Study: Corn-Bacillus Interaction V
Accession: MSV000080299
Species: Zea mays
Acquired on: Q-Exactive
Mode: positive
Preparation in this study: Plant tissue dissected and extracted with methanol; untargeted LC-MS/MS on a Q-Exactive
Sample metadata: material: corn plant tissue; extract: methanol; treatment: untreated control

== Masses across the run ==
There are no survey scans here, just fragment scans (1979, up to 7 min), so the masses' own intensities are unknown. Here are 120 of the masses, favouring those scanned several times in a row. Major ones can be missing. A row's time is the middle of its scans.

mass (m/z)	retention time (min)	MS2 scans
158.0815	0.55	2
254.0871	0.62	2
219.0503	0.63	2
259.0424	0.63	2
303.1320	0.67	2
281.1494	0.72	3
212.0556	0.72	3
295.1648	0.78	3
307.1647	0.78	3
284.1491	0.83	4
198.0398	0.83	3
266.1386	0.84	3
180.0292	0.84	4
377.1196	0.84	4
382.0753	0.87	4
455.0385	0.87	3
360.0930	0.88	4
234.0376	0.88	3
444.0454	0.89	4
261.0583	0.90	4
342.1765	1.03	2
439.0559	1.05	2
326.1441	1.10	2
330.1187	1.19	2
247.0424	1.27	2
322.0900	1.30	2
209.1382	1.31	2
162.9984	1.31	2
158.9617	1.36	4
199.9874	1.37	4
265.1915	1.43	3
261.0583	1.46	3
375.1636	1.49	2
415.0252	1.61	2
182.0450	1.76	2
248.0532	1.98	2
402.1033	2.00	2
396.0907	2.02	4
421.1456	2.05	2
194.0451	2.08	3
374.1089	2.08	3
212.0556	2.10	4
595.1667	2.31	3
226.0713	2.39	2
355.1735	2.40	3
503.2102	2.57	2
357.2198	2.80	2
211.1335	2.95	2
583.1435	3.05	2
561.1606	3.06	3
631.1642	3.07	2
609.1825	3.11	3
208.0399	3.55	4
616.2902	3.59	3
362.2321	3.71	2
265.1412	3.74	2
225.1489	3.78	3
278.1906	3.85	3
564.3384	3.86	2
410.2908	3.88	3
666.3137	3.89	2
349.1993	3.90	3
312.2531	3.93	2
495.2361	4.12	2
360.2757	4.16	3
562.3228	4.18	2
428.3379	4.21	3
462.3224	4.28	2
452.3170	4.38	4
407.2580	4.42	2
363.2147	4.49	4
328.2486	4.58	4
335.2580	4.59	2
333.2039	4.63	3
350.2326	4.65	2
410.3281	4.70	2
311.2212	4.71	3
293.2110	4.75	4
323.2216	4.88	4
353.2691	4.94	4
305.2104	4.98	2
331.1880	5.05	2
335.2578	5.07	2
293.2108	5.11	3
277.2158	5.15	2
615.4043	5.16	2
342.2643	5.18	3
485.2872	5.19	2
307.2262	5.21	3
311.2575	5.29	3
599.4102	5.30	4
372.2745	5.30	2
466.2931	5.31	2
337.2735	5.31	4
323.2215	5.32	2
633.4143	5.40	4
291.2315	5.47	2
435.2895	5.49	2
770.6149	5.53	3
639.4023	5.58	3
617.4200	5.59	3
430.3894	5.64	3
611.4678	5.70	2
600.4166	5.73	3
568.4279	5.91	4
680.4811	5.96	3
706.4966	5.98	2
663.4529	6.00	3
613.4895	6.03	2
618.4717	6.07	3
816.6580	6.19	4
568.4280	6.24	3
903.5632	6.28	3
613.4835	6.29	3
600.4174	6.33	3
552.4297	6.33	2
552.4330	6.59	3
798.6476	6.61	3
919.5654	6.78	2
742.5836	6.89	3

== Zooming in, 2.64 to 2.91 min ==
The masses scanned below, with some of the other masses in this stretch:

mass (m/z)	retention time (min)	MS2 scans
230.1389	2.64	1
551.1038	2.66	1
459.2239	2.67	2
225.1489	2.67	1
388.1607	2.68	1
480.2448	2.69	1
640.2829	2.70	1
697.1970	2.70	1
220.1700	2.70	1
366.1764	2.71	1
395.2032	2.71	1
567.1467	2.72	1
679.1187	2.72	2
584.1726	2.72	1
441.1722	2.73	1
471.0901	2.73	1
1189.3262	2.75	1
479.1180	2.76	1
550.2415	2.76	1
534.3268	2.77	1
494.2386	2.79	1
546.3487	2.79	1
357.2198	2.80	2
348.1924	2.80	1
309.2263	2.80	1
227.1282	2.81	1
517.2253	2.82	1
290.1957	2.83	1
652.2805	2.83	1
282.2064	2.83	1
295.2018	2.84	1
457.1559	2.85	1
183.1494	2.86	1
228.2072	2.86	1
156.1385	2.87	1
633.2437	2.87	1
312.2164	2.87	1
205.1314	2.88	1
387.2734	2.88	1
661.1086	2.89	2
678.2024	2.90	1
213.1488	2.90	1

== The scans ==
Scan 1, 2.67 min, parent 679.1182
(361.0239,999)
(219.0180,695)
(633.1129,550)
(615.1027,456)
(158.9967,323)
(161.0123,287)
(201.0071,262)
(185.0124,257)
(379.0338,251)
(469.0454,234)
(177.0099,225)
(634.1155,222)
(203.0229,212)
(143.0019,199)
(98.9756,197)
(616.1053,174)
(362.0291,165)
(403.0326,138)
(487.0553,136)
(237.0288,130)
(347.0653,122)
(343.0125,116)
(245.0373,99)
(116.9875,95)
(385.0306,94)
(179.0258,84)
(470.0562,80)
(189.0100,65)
Precursor loses CH2O2 to 633.1129, CH2O2 + H2O to 615.1027. No formula scored well. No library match.

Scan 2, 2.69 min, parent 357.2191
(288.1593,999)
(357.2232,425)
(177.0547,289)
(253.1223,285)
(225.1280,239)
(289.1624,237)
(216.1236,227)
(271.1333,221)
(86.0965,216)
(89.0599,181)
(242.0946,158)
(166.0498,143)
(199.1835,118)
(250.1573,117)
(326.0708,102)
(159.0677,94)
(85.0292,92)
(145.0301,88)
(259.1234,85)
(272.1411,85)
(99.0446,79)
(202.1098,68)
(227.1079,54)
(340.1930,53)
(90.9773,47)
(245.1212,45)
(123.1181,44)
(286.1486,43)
Small ions: 99.0446 C5H7O2+, 89.0599 C4H9O2+, 86.0965 C5H12N+, 85.0292 C4H5O2+. Tentative formulas, best first: C21H29N2O3+ 0.35. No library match.

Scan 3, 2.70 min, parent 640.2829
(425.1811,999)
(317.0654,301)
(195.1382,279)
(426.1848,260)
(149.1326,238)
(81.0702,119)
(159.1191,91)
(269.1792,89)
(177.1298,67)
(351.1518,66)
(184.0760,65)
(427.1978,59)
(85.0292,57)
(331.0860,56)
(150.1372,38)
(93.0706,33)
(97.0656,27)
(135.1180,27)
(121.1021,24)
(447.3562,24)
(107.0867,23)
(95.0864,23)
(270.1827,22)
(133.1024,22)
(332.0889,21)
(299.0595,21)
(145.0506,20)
Small ions: 149.1326 C11H17+, 85.0292 C4H5O2+, 81.0702 C6H9+. No formula scored well. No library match.

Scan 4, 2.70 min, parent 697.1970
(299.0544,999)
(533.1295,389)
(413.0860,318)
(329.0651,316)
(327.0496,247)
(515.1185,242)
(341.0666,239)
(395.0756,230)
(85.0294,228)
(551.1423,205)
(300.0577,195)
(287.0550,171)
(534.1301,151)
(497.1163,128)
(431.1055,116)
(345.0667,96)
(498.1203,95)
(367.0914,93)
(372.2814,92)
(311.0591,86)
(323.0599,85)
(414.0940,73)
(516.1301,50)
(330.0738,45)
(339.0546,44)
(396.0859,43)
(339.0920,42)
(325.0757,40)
Ion formula probably C31H37O18+.

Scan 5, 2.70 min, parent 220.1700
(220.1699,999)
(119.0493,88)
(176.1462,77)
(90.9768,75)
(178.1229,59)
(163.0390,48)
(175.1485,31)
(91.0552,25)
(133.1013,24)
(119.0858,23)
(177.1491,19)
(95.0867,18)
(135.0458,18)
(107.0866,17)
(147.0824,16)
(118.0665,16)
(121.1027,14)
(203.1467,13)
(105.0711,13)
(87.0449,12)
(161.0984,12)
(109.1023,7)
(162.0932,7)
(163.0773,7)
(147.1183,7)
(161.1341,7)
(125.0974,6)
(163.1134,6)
Precursor loses C3H6 to 178.1229, CH3NO to 175.1485. Likely formula C14H21NO ([M+H]+, ion C14H22NO+).

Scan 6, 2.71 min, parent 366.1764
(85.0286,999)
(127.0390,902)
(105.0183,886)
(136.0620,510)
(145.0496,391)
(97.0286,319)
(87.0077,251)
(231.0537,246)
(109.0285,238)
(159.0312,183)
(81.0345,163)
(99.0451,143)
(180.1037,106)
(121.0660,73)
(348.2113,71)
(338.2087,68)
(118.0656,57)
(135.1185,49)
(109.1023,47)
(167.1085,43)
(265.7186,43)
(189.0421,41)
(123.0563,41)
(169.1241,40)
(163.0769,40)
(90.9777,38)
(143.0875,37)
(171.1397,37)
Likely formula C15H24O9 ([M+NH4]+, ion C15H28NO9+). Class: Fatty Acyls.
Structure candidates for C15H24O9 [M+NH4]+, most likely first:
  0.38 CCC=CCCOC1OC(COC(=O)CC(=O)O)C(O)C(O)C1O
  0.62 other

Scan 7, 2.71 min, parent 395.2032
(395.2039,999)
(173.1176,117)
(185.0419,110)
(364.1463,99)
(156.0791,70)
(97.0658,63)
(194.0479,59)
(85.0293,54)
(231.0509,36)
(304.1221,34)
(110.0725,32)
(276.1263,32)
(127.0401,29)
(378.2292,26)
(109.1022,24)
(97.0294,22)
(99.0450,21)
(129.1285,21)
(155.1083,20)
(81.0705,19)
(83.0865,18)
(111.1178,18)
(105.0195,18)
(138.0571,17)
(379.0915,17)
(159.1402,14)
Likely formula C19H32O7 ([M+Na]+, ion C19H32NaO7+). This ion alone may not settle the call.

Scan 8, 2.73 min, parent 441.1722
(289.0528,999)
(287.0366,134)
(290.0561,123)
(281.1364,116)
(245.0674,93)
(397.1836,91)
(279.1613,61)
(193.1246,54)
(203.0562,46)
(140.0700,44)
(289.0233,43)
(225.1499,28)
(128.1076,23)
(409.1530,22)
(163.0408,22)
Likely formula C19H30O10 ([M+Na]+, ion C19H30NaO10+). This ion alone may not settle the call.

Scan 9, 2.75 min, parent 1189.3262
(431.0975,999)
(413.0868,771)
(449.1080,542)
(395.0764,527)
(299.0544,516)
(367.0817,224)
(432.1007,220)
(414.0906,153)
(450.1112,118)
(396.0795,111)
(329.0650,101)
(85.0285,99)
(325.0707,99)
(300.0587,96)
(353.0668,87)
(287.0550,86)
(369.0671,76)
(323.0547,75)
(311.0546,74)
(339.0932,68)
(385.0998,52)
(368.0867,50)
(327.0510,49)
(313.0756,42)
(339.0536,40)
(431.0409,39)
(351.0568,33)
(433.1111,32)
The ion is C54H61O30+. Class: Flavonoids.

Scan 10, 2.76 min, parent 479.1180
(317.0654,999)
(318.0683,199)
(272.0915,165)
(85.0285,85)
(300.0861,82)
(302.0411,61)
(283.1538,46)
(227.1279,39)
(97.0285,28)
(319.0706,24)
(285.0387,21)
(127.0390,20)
[M+H]+, C22H22O12, COc1cc(-c2oc3cc(O)cc(O)c3c(=O)c2OC2OC(CO)C(O)C(O)C2O)ccc1O, Isorhamnetin-3-O-glucoside [level 2] No standard was run, so an isomer is possible. Belongs to Phenylpropanoids and polyketides / Flavonoids.

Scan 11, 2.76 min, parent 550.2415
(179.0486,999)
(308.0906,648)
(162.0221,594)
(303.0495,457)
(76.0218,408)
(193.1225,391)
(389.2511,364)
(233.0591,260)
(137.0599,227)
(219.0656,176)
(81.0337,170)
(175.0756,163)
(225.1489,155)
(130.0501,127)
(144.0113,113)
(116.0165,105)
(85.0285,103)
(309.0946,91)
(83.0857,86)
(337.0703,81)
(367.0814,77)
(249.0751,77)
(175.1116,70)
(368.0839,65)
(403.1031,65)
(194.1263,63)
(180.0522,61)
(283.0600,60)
Likely formula C23H39N3O10S ([M+H]+, ion C23H40N3O10S+). Class: Carboxylic acids and derivatives.

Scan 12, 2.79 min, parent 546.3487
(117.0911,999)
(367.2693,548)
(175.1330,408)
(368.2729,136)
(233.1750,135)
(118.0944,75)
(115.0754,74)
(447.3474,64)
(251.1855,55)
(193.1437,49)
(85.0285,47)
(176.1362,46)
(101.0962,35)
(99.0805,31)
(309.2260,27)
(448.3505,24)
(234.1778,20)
Likely formula C24H48O12 ([M+NH4]+, ion C24H52NO12+).
Structure candidates for C24H48O12 [M+NH4]+, most likely first:
  0.08 CC(CO)OCC(C)OCC(C)OCC(C)OCC(C)OCC(C)OC1OC(CO)C(O)C(O)C1O (in silico)
  0.08 CC(O)COC(C)COC(C)COC(C)COC(C)COC(C)COC1OC(CO)C(O)C(O)C1O (in silico)
  0.84 other

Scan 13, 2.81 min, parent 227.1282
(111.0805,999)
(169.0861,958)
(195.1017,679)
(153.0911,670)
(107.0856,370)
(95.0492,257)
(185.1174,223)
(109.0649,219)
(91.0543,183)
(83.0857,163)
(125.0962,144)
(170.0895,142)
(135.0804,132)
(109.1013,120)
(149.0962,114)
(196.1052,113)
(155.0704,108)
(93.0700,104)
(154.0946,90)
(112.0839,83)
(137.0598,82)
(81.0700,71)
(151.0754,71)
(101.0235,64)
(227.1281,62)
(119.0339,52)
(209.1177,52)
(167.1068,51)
The ion is C12H19O4+.

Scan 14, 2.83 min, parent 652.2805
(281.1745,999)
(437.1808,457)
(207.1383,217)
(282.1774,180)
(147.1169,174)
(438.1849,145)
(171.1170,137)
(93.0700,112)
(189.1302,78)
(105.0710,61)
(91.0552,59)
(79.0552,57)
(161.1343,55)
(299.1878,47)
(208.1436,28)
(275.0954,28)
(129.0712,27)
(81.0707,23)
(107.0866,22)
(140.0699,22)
Small ions: 171.1170 C13H15+, 147.1169 C11H15+, 93.0700 C7H9+, 91.0552 C7H7+, 79.0552 C6H7+. No formula scored well. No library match.

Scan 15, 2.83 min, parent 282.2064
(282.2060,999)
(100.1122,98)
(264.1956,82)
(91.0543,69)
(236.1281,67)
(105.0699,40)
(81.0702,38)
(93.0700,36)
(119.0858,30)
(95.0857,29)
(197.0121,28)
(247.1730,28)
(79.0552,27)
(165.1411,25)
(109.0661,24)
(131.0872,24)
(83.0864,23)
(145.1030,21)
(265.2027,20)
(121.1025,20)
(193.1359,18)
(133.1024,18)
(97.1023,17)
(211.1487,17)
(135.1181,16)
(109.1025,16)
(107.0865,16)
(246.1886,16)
Ion formula probably C16H28NO3+.

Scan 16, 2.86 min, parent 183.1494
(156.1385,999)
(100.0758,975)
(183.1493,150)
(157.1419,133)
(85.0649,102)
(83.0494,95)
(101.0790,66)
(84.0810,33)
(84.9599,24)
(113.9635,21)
Likely formula C10H18N2O ([M+H]+, ion C10H19N2O+).

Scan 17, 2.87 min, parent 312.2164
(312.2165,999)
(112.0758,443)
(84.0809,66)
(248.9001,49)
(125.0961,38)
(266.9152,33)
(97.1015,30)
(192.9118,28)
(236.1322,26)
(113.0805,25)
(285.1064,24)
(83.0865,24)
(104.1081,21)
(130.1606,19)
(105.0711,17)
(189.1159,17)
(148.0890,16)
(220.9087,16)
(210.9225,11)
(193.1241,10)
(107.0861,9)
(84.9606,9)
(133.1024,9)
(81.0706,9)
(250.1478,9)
Ion formula probably C17H30NO4+. A better scan would help confirm this.

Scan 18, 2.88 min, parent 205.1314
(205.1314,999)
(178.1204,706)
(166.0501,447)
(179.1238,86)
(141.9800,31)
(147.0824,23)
Appears at about the same time as scan 16, and together they fit one molecule, C10H18N2O, as [M+H]+ there and [M+Na]+ here. The ion is then C10H18N2NaO+.

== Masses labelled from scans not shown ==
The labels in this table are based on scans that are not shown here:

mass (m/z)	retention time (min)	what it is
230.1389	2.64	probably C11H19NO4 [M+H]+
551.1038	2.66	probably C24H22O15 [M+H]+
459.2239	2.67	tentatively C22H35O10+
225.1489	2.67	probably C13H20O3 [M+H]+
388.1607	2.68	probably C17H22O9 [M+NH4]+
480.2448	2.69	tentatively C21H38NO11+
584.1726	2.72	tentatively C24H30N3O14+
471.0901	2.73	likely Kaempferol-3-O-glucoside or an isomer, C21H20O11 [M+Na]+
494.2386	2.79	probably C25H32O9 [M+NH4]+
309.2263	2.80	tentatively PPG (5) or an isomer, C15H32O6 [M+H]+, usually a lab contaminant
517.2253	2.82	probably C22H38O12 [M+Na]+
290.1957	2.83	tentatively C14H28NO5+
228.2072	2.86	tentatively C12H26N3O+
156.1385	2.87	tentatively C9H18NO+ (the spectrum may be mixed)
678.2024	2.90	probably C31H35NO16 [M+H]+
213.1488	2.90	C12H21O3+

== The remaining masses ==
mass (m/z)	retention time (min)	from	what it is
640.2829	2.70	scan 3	unlabelled
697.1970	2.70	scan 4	tentatively C31H37O18+
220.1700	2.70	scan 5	probably C14H21NO [M+H]+
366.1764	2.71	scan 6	probably C15H24O9 [M+NH4]+
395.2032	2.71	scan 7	probably C19H32O7 [M+Na]+
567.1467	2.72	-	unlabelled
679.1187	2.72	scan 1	unlabelled
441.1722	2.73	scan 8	probably C19H30O10 [M+Na]+
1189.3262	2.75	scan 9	C54H61O30+
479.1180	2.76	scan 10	putatively Isorhamnetin-3-O-glucoside or an isomer, C22H22O12 [M+H]+
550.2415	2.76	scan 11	probably C23H39N3O10S [M+H]+
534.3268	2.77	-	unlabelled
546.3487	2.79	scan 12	probably C24H48O12 [M+NH4]+
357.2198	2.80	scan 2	unlabelled
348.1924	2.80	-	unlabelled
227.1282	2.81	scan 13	C12H19O4+
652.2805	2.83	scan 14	unlabelled
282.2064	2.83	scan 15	tentatively C16H28NO3+
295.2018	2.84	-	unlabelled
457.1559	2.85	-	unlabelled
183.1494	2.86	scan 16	probably C10H18N2O [M+H]+
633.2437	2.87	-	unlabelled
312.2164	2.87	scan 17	tentatively C17H30NO4+
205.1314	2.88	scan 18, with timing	probably [M+Na]+ of the molecule that gives 183.1494 (C10H18N2O)
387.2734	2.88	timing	probably [2M+Na]+ of the molecule that gives 183.1494 (C10H18N2O)
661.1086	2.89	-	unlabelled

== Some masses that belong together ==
- At 2.86 min, 3 masses probably come from one molecule, C10H18N2O: 183.1494 [M+H]+, 205.1314 [M+Na]+ and 387.2734 [2M+Na]+.